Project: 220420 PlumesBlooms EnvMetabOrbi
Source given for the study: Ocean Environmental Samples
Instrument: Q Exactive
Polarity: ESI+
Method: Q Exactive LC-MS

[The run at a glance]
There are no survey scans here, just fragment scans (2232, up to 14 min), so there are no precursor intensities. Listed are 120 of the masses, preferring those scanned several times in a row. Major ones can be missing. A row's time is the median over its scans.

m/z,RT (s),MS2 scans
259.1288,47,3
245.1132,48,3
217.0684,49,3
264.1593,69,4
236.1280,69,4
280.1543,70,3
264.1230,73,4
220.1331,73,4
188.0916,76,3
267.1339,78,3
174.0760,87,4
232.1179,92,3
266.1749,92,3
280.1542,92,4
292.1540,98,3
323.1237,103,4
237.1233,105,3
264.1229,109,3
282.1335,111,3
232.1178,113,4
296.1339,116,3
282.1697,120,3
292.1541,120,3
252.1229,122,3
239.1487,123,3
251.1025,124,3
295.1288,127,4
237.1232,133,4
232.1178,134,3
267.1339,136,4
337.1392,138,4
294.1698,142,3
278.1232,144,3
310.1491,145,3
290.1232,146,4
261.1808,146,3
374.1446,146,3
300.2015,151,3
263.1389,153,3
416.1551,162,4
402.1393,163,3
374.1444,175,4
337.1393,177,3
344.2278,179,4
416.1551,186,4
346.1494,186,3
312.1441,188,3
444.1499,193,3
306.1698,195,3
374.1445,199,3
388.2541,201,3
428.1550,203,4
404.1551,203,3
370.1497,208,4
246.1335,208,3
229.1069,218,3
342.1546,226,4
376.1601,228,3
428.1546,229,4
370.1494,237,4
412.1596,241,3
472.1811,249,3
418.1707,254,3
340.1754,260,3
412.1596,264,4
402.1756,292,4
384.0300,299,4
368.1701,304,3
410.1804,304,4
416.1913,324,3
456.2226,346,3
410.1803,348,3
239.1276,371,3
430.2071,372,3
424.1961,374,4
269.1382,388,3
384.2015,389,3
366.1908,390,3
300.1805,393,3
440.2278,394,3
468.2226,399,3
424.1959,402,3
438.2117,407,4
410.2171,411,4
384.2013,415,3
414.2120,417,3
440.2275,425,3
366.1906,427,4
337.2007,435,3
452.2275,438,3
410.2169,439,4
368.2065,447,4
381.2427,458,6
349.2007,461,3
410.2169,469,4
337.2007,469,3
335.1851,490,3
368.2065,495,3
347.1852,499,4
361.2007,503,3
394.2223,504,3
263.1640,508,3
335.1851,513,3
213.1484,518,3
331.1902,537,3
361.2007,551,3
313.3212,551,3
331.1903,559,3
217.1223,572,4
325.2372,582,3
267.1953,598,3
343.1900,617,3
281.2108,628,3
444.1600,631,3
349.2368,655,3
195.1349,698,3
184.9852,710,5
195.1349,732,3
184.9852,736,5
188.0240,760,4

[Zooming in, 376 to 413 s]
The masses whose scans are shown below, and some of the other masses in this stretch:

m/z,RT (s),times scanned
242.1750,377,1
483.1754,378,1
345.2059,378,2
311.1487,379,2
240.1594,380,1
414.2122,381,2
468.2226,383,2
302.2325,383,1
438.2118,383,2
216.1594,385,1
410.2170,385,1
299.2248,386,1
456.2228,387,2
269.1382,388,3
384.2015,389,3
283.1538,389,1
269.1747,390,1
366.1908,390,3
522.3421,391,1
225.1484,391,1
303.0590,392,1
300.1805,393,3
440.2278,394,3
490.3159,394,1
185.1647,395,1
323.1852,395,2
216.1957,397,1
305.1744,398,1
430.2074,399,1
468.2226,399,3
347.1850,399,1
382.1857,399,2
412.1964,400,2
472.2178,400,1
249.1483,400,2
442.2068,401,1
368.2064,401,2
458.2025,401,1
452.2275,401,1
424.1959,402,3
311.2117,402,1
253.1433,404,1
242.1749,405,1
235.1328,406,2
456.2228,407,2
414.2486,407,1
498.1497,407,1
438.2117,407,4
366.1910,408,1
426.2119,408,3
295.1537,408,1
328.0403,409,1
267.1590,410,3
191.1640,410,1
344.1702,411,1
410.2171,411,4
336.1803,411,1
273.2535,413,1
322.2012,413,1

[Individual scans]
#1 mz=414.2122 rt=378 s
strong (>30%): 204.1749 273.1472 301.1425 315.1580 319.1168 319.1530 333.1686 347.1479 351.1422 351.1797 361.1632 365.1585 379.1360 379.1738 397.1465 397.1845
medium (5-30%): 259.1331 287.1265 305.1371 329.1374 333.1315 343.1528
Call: Ion formula C20H32NO8+; adduct and structure open.

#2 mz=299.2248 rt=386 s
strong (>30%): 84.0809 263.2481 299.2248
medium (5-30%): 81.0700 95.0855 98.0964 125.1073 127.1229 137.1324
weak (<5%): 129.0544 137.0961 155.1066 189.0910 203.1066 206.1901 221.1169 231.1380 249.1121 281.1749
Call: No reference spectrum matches. No formula scored well. Neutral losses: HCl to 263.2481. By mass alone: 137.1324 C10H17+, 127.1229 C7H15N2+, 125.1073 C7H13N2+, 98.0964 C6H12N+, 95.0855 C7H11+, 84.0809 C5H10N+, 81.0700 C6H9+.

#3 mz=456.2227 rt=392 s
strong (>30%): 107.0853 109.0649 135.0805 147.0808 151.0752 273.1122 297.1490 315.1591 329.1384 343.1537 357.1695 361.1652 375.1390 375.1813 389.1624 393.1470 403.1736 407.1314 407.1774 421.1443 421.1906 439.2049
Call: Ion formula C22H34NO9+; adduct and structure open. Estimated probability 1.00.
Fragment ions: 107.0853: C8H11+; 109.0649: C7H9O+; 135.0805: C9H11O+; 147.0808: C10H11O+; 151.0752: C9H11O2+; 297.1490: C19H21O3+; 315.1591: C19H23O4+; 329.1384: C19H21O5+; 343.1537: C20H23O5+; 357.1695: C21H25O5+; 361.1652: C20H25O6+; 375.1813: C21H27O6+

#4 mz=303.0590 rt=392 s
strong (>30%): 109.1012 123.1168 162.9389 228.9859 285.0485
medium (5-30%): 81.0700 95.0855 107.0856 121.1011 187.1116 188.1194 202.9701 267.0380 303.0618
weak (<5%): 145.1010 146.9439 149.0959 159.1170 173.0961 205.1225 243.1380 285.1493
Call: C13H20BrO3+; most likely C13H19BrO3 as [M+H]+. No structure assigned. Estimated probability 0.94.
Fragment ions: 81.0700: C6H9+; 95.0855: C7H11+; 107.0856: C8H11+ loss of C5H9BrO3; 109.1012: C8H13+ loss of C5H7BrO3; 121.1011: C9H13+ loss of C4H7BrO3; 123.1168: C9H15+ loss of C4H5BrO3; 162.9389: C4H4BrO2+ loss of C9H16O; 187.1116: C13H15O+; 202.9701: C7H8BrO2+ loss of C6H12O; 228.9859: C9H10BrO2+ loss of C4H10O; 267.0380: C13H16BrO+ loss of 2 H2O; 285.0485: C13H18BrO2+ loss of H2O; 303.0618: C13H20BrO3+ (precursor)

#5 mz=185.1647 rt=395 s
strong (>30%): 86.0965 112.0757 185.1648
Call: Ion formula C10H21N2O+; adduct and structure open. Estimated probability 0.98.
Fragment ions: 86.0965: C5H12N+ loss of C5H9NO; 112.0757: C6H10NO+ loss of C4H11N; 185.1648: C10H21N2O+ (precursor)

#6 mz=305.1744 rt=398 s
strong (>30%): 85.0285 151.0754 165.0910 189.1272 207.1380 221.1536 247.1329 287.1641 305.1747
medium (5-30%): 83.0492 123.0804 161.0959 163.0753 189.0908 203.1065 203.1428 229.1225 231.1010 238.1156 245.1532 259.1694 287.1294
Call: Ion formula C18H25O4+; adduct and structure open. Estimated probability 1.00.
Fragment ions: 83.0492: C5H7O+; 85.0285: C4H5O2+; 123.0804: C8H11O+ loss of C10H14O3; 151.0754: C9H11O2+ loss of C9H14O2; 161.0959: C11H13O+ loss of C7H12O3; 163.0753: C10H11O2+ loss of C8H14O2; 165.0910: C10H13O2+ loss of C8H12O2; 189.0908: C12H13O2+ loss of C6H12O2; 189.1272: C13H17O+ loss of C5H8O3; 203.1065: C13H15O2+ loss of C5H10O2; 203.1428: C14H19O+ loss of C4H6O3; 207.1380: C13H19O2+ loss of C5H6O2; 221.1536: C14H21O2+ loss of C4H4O2; 229.1225: C15H17O2+ loss of C3H8O2; 231.1010: C14H15O3+ loss of C4H10O; 245.1532: C16H21O2+ loss of C2H4O2; 247.1329: C15H19O3+ loss of C3H6O; 259.1694: C17H23O2+ loss of CH2O2; 287.1641: C18H23O3+ loss of H2O; 305.1747: C18H25O4+ (precursor)

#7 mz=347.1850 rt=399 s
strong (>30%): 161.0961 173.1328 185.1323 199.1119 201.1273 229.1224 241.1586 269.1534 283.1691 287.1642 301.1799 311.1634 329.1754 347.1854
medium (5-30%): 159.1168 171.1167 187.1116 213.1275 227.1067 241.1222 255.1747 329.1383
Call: Ion formula C20H27O5+; adduct and structure open. Estimated probability 1.00.
Fragment ions: 159.1168: C12H15+ loss of C8H12O5; 161.0961: C11H13O+ loss of C9H14O4; 171.1167: C13H15+ loss of C7H12O5; 173.1328: C13H17+ loss of C7H10O5; 185.1323: C14H17+ loss of C6H10O5; 187.1116: C13H15O+ loss of C7H12O4; 199.1119: C14H15O+ loss of C6H12O4; 201.1273: C14H17O+ loss of C6H10O4; 213.1275: C15H17O+ loss of C5H10O4; 227.1067: C15H15O2+ loss of C5H12O3; 229.1224: C15H17O2+ loss of C5H10O3; 241.1222: C16H17O2+ loss of C4H10O3; 241.1586: C17H21O+ loss of C3H6O4; 255.1747: C18H23O+ loss of C2H4O4; 269.1534: C18H21O2+ loss of C2H6O3; 283.1691: C19H23O2+ loss of CH2O2 + H2O; 287.1642: C18H23O3+ loss of C2H4O2; 301.1799: C19H25O3+ loss of CH2O2; 311.1634: C20H23O3+ loss of 2 H2O; 329.1754: C20H25O4+ loss of H2O; 347.1854: C20H27O5+ (precursor)

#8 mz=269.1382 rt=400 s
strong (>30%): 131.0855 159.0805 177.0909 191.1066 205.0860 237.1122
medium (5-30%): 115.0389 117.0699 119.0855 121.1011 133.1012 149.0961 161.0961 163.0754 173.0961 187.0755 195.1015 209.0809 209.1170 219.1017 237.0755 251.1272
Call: C14H21O5+; most likely C14H20O5 as [M+H]+. No structure assigned. Estimated probability 0.96.
Fragment ions: 115.0389: C5H7O3+ loss of C9H14O2; 117.0699: C9H9+ loss of C5H12O5; 119.0855: C9H11+ loss of C5H10O5; 121.1011: C9H13+ loss of C5H8O5; 131.0855: C10H11+ loss of C4H10O5; 133.1012: C10H13+ loss of C4H8O5; 149.0961: C10H13O+ loss of C4H8O4; 159.0805: C11H11O+; 161.0961: C11H13O+ loss of C3H8O4; 163.0754: C10H11O2+ loss of C4H10O3; 173.0961: C12H13O+; 177.0909: C11H13O2+ loss of C3H8O3; 187.0755: C12H11O2+; 191.1066: C12H15O2+ loss of C2H6O3; 195.1015: C11H15O3+ loss of C3H6O2; 205.0860: C12H13O3+; 209.0809: C11H13O4+ loss of C3H8O; 209.1170: C12H17O3+ loss of C2H4O2; 219.1017: C13H15O3+; 237.1122: C13H17O4+ loss of CH4O; 251.1272: C14H19O4+ loss of H2O

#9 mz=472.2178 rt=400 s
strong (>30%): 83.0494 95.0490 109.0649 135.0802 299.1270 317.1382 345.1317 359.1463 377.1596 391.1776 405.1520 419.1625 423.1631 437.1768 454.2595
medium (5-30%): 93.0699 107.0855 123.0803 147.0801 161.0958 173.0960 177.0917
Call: C22H34NO10+; most likely C22H30O10 as [M+NH4]+. No structure assigned. A better scan would help confirm this. Estimated probability 0.91.
Fragment ions: 83.0494: C5H7O+; 93.0699: C7H9+; 95.0490: C6H7O+; 107.0855: C8H11+; 109.0649: C7H9O+; 123.0803: C8H11O+; 135.0802: C9H11O+; 147.0801: C10H11O+; 161.0958: C11H13O+; 173.0960: C12H13O+; 177.0917: C11H13O2+; 377.1596: C20H25O7+

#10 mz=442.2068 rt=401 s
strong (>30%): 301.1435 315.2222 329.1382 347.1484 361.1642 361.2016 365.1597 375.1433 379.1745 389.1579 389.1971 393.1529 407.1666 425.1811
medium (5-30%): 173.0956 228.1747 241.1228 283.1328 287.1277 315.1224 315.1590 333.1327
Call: Ion formula C21H32NO9+; adduct and structure open. Estimated probability 1.00.
Fragment ions: 173.0956: C12H13O+; 228.1747: C16H22N+; 241.1228: C16H17O2+; 283.1328: C18H19O3+; 301.1435: C18H21O4+; 315.1224: C18H19O5+; 315.1590: C19H23O4+; 329.1382: C19H21O5+; 333.1327: C18H21O6+; 347.1484: C19H23O6+; 361.1642: C20H25O6+; 365.1597: C19H25O7+ loss of C2H7NO2; 375.1433: C20H23O7+; 379.1745: C20H27O7+ loss of CH5NO2; 425.1811: C21H29O9+ loss of NH3

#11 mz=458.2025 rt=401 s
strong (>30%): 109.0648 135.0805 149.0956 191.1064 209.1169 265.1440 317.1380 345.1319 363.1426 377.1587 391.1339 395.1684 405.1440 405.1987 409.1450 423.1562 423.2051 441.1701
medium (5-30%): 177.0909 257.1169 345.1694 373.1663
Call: Ion formula C21H32NO10+; adduct and structure open. Estimated probability 0.98.
Fragment ions: 109.0648: C7H9O+; 135.0805: C9H11O+; 149.0956: C10H13O+; 177.0909: C11H13O2+; 191.1064: C12H15O2+; 209.1169: C12H17O3+; 265.1440: C15H21O4+ loss of C6H11NO6; 317.1380: C18H21O5+; 345.1694: C20H25O5+; 363.1426: C19H23O7+; 377.1587: C20H25O7+; 405.1987: C18H31NO9+•

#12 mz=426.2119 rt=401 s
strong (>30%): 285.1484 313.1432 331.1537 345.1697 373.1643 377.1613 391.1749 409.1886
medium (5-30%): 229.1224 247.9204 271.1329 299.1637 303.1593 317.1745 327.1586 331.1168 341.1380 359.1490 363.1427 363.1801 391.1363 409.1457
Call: C21H32NO8+; most likely C21H28O8 as [M+NH4]+. No structure assigned. Estimated probability 0.93.
Fragment ions: 229.1224: C15H17O2+ loss of C6H15NO6; 285.1484: C18H21O3+; 299.1637: C19H23O3+; 303.1593: C18H23O4+ loss of C3H9NO4; 313.1432: C19H21O4+; 317.1745: C19H25O4+ loss of C2H7NO4; 327.1586: C20H23O4+; 331.1168: C18H19O6+; 331.1537: C19H23O5+; 341.1380: C20H21O5+; 345.1697: C20H25O5+; 359.1490: C20H23O6+; 363.1427: C19H23O7+; 363.1801: C20H27O6+ loss of CH5NO2; 373.1643: C21H25O6+ loss of 2 H2O + NH3; 391.1749: C21H27O7+ loss of H2O + NH3

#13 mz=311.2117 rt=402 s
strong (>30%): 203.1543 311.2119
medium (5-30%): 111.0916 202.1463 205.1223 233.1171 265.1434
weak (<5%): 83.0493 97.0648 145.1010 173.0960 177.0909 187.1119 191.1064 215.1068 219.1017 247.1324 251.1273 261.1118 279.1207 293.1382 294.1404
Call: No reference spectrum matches. Formula candidates: C20H27N2O+ 0.85. Top candidate: [M+H]+ of C20H26N2O. If C20H27N2O+: fragments: 203.1543 C13H19N2+, 187.1119 C13H15O+, 173.0960 C12H13O+, 111.0916 C6H11N2+.

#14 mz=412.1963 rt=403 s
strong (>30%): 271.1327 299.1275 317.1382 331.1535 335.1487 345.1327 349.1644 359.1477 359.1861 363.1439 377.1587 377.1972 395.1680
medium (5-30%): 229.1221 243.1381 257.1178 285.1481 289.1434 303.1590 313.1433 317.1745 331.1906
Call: C20H30NO8+; most likely C20H26O8 as [M+NH4]+. No structure assigned. Estimated probability 0.98.
Fragment ions: 229.1221: C15H17O2+ loss of C5H13NO6; 243.1381: C16H19O2+ loss of C4H11NO6; 271.1327: C17H19O3+; 285.1481: C18H21O3+; 289.1434: C17H21O4+ loss of C3H9NO4; 299.1275: C18H19O4+; 303.1590: C18H23O4+ loss of C2H7NO4; 313.1433: C19H21O4+; 317.1382: C18H21O5+; 317.1745: C19H25O4+ loss of CH5NO4; 331.1535: C19H23O5+; 335.1487: C18H23O6+ loss of C2H7NO2; 345.1327: C19H21O6+; 349.1644: C19H25O6+ loss of CH5NO2; 363.1439: C19H23O7+; 377.1587: C20H25O7+ loss of H2O + NH3

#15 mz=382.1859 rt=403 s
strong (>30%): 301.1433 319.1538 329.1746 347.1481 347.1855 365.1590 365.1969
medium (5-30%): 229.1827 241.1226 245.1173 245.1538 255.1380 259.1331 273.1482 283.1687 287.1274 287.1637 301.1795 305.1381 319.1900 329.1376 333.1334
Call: C19H28NO7+; most likely C19H24O7 as [M+NH4]+. No structure assigned. Estimated probability 0.95.
Fragment ions: 229.1827: C16H23N+•; 241.1226: C16H17O2+; 245.1173: C15H17O3+ loss of C4H11NO4; 245.1538: C16H21O2+ loss of C3H7NO5; 255.1380: C17H19O2+; 259.1331: C16H19O3+ loss of C3H9NO4; 273.1482: C17H21O3+ loss of C2H7NO4; 287.1274: C17H19O4+; 287.1637: C18H23O3+ loss of CH5NO4; 301.1433: C18H21O4+; 305.1381: C17H21O5+ loss of C2H7NO2; 319.1538: C18H23O5+ loss of CH5NO2; 329.1376: C19H21O5+ loss of 2 H2O + NH3; 333.1334: C18H21O6+; 347.1481: C19H23O6+ loss of H2O + NH3; 365.1590: C19H25O7+ loss of NH3

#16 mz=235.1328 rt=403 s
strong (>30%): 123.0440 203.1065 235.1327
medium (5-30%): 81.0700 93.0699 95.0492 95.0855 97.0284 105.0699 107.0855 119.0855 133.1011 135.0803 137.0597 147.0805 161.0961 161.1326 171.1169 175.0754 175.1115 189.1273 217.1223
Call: Ion formula C14H19O3+; adduct and structure open. Estimated probability 1.00.
Fragment ions: 81.0700: C6H9+ loss of C8H10O3; 93.0699: C7H9+ loss of C7H10O3; 95.0492: C6H7O+ loss of C8H12O2; 95.0855: C7H11+ loss of C7H8O3; 97.0284: C5H5O2+ loss of C9H14O; 105.0699: C8H9+ loss of C6H10O3; 107.0855: C8H11+ loss of C6H8O3; 119.0855: C9H11+ loss of C5H8O3; 123.0440: C7H7O2+ loss of C7H12O; 133.1011: C10H13+ loss of C4H6O3; 135.0803: C9H11O+ loss of C5H8O2; 137.0597: C8H9O2+ loss of C6H10O; 147.0805: C10H11O+ loss of C4H8O2; 161.0961: C11H13O+ loss of C3H6O2; 161.1326: C12H17+ loss of C2H2O3; 171.1169: C13H15+ loss of CH2O2 + H2O; 175.0754: C11H11O2+ loss of C3H8O; 175.1115: C12H15O+ loss of C2H4O2; 189.1273: C13H17O+ loss of CH2O2; 203.1065: C13H15O2+ loss of CH4O; 217.1223: C14H17O2+ loss of H2O; 235.1327: C14H19O3+ (precursor)

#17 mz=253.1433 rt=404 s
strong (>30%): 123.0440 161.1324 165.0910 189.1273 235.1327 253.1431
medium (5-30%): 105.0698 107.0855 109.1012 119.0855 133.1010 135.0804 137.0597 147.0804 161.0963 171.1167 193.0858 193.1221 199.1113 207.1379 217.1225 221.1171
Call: C14H21O4+; most likely C14H20O4 as [M+H]+. No structure assigned. Estimated probability 0.81.
Fragment ions: 105.0698: C8H9+ loss of C6H12O4; 107.0855: C8H11+ loss of C6H10O4; 109.1012: C8H13+ loss of C6H8O4; 119.0855: C9H11+ loss of C5H10O4; 123.0440: C7H7O2+ loss of C7H14O2; 133.1010: C10H13+ loss of C4H8O4; 135.0804: C9H11O+ loss of C5H10O3; 137.0597: C8H9O2+ loss of C6H12O2; 147.0804: C10H11O+ loss of C4H10O3; 161.0963: C11H13O+ loss of C3H8O3; 161.1324: C12H17+ loss of C2H4O4; 165.0910: C10H13O2+ loss of C4H8O2; 171.1167: C13H15+; 189.1273: C13H17O+ loss of CH2O2 + H2O; 193.0858: C11H13O3+ loss of C3H8O; 193.1221: C12H17O2+ loss of C2H4O2; 199.1113: C14H15O+ loss of 3 H2O; 207.1379: C13H19O2+ loss of CH2O2; 217.1225: C14H17O2+ loss of 2 H2O; 221.1171: C13H17O3+ loss of CH4O; 235.1327: C14H19O3+ loss of H2O; 253.1431: C14H21O4+ (precursor)

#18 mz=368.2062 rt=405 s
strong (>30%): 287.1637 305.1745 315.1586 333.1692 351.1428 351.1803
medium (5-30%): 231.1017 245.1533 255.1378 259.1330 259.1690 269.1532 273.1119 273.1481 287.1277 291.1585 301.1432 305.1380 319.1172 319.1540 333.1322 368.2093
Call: C19H30NO6+; most likely C19H26O6 as [M+NH4]+. No structure assigned. Estimated probability 0.97.
Fragment ions: 245.1533: C16H21O2+ loss of C3H9NO4; 255.1378: C17H19O2+; 259.1330: C16H19O3+; 259.1690: C17H23O2+ loss of C2H7NO4; 269.1532: C18H21O2+; 273.1119: C16H17O4+; 273.1481: C17H21O3+; 287.1277: C17H19O4+; 287.1637: C18H23O3+; 291.1585: C17H23O4+ loss of C2H7NO2; 301.1432: C18H21O4+; 305.1380: C17H21O5+; 305.1745: C18H25O4+ loss of CH5NO2; 315.1586: C19H23O4+ loss of 2 H2O + NH3; 319.1540: C18H23O5+; 333.1692: C19H25O5+ loss of H2O + NH3; 351.1803: C19H27O6+ loss of NH3; 368.2093: C19H30NO6+ (precursor)

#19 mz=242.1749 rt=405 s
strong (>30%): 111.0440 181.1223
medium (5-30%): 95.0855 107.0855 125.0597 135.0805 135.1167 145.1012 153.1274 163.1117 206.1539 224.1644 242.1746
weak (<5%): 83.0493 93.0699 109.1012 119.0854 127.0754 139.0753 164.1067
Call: Ion formula C13H24NO3+; adduct and structure open. Estimated probability 1.00.
Fragment ions: 93.0699: C7H9+ loss of C6H15NO3; 95.0855: C7H11+ loss of C6H13NO3; 107.0855: C8H11+ loss of C5H13NO3; 111.0440: C6H7O2+ loss of C7H17NO; 125.0597: C7H9O2+ loss of C6H15NO; 135.1167: C10H15+ loss of C3H9NO3; 145.1012: C11H13+; 153.1274: C10H17O+ loss of C3H7NO2; 163.1117: C11H15O+; 164.1067: C10H14NO+; 181.1223: C11H17O2+ loss of C2H7NO; 206.1539: C13H20NO+ loss of 2 H2O; 224.1644: C13H22NO2+ loss of H2O; 242.1746: C13H24NO3+ (precursor)

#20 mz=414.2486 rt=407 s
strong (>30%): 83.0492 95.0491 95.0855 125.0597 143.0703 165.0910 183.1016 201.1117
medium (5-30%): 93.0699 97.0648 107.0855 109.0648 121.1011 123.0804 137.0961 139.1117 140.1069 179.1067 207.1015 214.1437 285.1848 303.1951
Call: C21H36NO7+; most likely C21H35NO7 as [M+H]+. No structure assigned. Estimated probability 0.90.
Fragment ions: 83.0492: C5H7O+; 93.0699: C7H9+; 95.0491: C6H7O+; 95.0855: C7H11+; 97.0648: C6H9O+; 107.0855: C8H11+; 109.0648: C7H9O+; 121.1011: C9H13+; 123.0804: C8H11O+; 125.0597: C7H9O2+; 137.0961: C9H13O+; 139.1117: C9H15O+; 140.1069: C8H14NO+; 143.0703: C7H11O3+; 165.0910: C10H13O2+; 179.1067: C11H15O2+; 183.1016: C10H15O3+; 201.1117: C10H17O4+; 207.1015: C12H15O3+; 214.1437: C11H20NO3+; 285.1848: C19H25O2+; 303.1951: C19H27O3+

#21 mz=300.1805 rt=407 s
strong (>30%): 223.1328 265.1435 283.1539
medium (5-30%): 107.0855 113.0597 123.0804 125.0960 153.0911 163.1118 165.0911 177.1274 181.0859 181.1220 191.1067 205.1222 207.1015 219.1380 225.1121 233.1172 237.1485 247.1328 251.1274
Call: C15H26NO5+; most likely C15H22O5 as [M+NH4]+. No structure assigned. Estimated probability 0.97.
Fragment ions: 107.0855: C8H11+ loss of C7H15NO5; 113.0597: C6H9O2+ loss of C9H17NO3; 123.0804: C8H11O+ loss of C7H15NO4; 125.0960: C8H13O+ loss of C7H13NO4; 153.0911: C9H13O2+ loss of C6H13NO3; 163.1118: C11H15O+ loss of C4H11NO4; 165.0911: C10H13O2+ loss of C5H13NO3; 177.1274: C12H17O+ loss of C3H9NO4; 181.0859: C10H13O3+ loss of C5H13NO2; 181.1220: C11H17O2+ loss of C4H9NO3; 191.1067: C12H15O2+; 205.1222: C13H17O2+; 207.1015: C12H15O3+; 219.1380: C14H19O2+; 223.1328: C13H19O3+ loss of C2H7NO2; 225.1121: C12H17O4+ loss of C3H9NO; 233.1172: C14H17O3+; 237.1485: C14H21O3+ loss of CH5NO2; 247.1328: C15H19O3+ loss of 2 H2O + NH3; 251.1274: C14H19O4+; 265.1435: C15H21O4+ loss of H2O + NH3; 283.1539: C15H23O5+ loss of NH3

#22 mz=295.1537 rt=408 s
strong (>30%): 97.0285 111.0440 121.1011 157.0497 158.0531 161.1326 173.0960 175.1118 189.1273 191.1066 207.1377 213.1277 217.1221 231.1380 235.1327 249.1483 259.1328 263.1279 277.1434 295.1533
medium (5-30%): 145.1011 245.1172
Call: C16H23O5+; most likely C16H22O5 as [M+H]+. No structure assigned. Estimated probability 0.93.
Fragment ions: 97.0285: C5H5O2+ loss of C11H18O3; 111.0440: C6H7O2+ loss of C10H16O3; 121.1011: C9H13+ loss of C7H10O5; 145.1011: C11H13+ loss of C5H10O5; 157.0497: C7H9O4+ loss of C9H14O; 161.1326: C12H17+ loss of C4H6O5; 173.0960: C12H13O+ loss of C4H10O4; 175.1118: C12H15O+ loss of C4H8O4; 189.1273: C13H17O+ loss of C3H6O4; 191.1066: C12H15O2+ loss of C4H8O3; 207.1377: C13H19O2+ loss of C3H4O3; 213.1277: C15H17O+; 217.1221: C14H17O2+ loss of C2H6O3; 231.1380: C15H19O2+ loss of CH2O2 + H2O; 235.1327: C14H19O3+ loss of C2H4O2; 245.1172: C15H17O3+; 249.1483: C15H21O3+ loss of CH2O2; 259.1328: C16H19O3+ loss of 2 H2O; 263.1279: C15H19O4+ loss of CH4O; 277.1434: C16H21O4+ loss of H2O; 295.1533: C16H23O5+ (precursor)

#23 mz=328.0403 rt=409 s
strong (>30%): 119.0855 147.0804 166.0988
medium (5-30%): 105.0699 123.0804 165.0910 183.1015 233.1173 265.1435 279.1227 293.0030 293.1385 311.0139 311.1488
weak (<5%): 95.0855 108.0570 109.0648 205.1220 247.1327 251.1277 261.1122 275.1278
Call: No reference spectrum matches. Formula candidates: C14H15ClNO4S+ 0.45. By mass alone: 123.0804 C8H11O+, 119.0855 C9H11+, 105.0699 C8H9+.

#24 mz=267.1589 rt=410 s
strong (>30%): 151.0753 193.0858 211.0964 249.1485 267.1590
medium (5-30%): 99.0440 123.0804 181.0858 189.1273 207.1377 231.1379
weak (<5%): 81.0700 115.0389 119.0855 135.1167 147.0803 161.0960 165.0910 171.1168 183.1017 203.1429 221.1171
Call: Ion formula C15H23O4+; adduct and structure open. Estimated probability 1.00.
Fragment ions: 99.0440: C5H7O2+ loss of C10H16O2; 123.0804: C8H11O+ loss of C7H12O3; 151.0753: C9H11O2+ loss of C6H12O2; 181.0858: C10H13O3+ loss of C5H10O; 189.1273: C13H17O+ loss of C2H6O3; 193.0858: C11H13O3+ loss of C4H10O; 207.1377: C13H19O2+ loss of C2H4O2; 211.0964: C11H15O4+ loss of C4H8; 231.1379: C15H19O2+ loss of 2 H2O; 249.1485: C15H21O3+ loss of H2O; 267.1590: C15H23O4+ (precursor)

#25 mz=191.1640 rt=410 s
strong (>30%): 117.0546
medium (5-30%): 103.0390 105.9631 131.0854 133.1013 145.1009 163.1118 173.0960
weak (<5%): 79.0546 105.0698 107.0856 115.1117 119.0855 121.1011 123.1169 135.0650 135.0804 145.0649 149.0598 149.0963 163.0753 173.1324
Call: Best ion formula, uncertain: C10H23O3+. This spectrum alone may not be enough to confirm it. Much of the strong signal is not assigned to this ion.

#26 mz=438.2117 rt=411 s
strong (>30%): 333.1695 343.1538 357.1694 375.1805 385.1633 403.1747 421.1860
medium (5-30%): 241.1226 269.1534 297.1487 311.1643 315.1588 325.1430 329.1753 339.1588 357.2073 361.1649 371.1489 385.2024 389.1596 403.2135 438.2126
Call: C22H32NO8+; most likely C22H28O8 as [M+NH4]+. No structure assigned. Estimated probability 0.97.
Fragment ions: 241.1226: C16H17O2+ loss of C6H15NO6; 269.1534: C18H21O2+ loss of C4H11NO6; 297.1487: C19H21O3+; 311.1643: C20H23O3+; 315.1588: C19H23O4+ loss of C3H9NO4; 325.1430: C20H21O4+; 329.1753: C20H25O4+ loss of C2H7NO4; 333.1695: C19H25O5+ loss of C3H7NO3; 339.1588: C21H23O4+; 343.1538: C20H23O5+; 357.1694: C21H25O5+; 361.1649: C20H25O6+ loss of C2H7NO2; 371.1489: C21H23O6+; 375.1805: C21H27O6+ loss of CH5NO2; 389.1596: C21H25O7+; 403.1747: C22H27O7+ loss of H2O + NH3; 421.1860: C22H29O8+ loss of NH3; 438.2126: C22H32NO8+ (precursor)

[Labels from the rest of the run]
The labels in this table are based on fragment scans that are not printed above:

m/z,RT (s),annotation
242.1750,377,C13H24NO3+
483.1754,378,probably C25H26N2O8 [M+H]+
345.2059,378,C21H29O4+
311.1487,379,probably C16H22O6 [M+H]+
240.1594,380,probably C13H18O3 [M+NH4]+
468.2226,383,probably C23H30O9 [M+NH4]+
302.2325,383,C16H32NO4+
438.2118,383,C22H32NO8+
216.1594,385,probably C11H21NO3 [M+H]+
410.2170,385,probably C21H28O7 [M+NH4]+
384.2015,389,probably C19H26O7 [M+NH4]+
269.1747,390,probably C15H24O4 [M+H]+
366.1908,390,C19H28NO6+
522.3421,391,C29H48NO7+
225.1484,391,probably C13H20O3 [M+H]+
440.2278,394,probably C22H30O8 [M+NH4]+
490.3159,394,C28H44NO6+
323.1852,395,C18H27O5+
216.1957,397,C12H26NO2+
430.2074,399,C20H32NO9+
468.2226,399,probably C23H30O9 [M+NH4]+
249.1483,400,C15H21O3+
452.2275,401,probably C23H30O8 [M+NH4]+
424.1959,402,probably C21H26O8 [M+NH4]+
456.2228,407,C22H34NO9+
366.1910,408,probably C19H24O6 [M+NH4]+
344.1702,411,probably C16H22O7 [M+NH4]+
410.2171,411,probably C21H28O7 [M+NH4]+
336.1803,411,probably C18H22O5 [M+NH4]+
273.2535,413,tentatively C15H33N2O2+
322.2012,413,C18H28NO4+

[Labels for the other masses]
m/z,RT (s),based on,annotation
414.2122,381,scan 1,probably C20H32NO8+
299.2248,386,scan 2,unassigned
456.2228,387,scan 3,C22H34NO9+
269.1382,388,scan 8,probably C14H20O5 [M+H]+
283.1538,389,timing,probably [M+H]+ of the molecule that gives 300.1805 (C15H22O5)
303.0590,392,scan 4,probably C13H19BrO3 [M+H]+
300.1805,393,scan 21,probably C15H22O5 [M+NH4]+
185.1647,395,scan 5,C10H21N2O+
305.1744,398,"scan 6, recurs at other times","C18H25O4+ (perhaps background, or a peak's tail)"
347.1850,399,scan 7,C20H27O5+
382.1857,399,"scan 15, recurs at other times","probably C19H24O7 [M+NH4]+ (perhaps background, or a peak's tail)"
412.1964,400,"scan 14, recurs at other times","probably C20H26O8 [M+NH4]+ (perhaps background, or a peak's tail)"
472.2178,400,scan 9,probably C22H30O10 [M+NH4]+
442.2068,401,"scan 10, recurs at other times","C21H32NO9+ (perhaps background, or a peak's tail)"
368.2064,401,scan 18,probably C19H26O6 [M+NH4]+
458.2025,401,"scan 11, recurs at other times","C21H32NO10+ (perhaps background, or a peak's tail)"
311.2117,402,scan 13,unassigned
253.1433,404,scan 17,probably C14H20O4 [M+H]+
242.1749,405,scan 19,C13H24NO3+
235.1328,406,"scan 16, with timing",probably [M+H-H2O]+ of the molecule that gives 253.1433 (C14H20O4)
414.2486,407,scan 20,probably C21H35NO7 [M+H]+
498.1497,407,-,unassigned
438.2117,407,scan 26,probably C22H28O8 [M+NH4]+
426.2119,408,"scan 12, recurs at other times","probably C21H28O8 [M+NH4]+ (perhaps background, or a peak's tail)"
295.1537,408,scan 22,probably C16H22O5 [M+H]+
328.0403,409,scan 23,unassigned
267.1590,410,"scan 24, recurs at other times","C15H23O4+ (perhaps background, or a peak's tail)"
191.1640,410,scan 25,tentatively C10H23O3+ (the spectrum may be mixed)

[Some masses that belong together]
- At 393 s, 2 masses probably come from one molecule, C15H22O5: 300.1805 [M+NH4]+ and 283.1538 [M+H]+.
- At 404 s, 2 masses probably come from one molecule, C14H20O4: 253.1433 [M+H]+ and 235.1328 [M+H-H2O]+.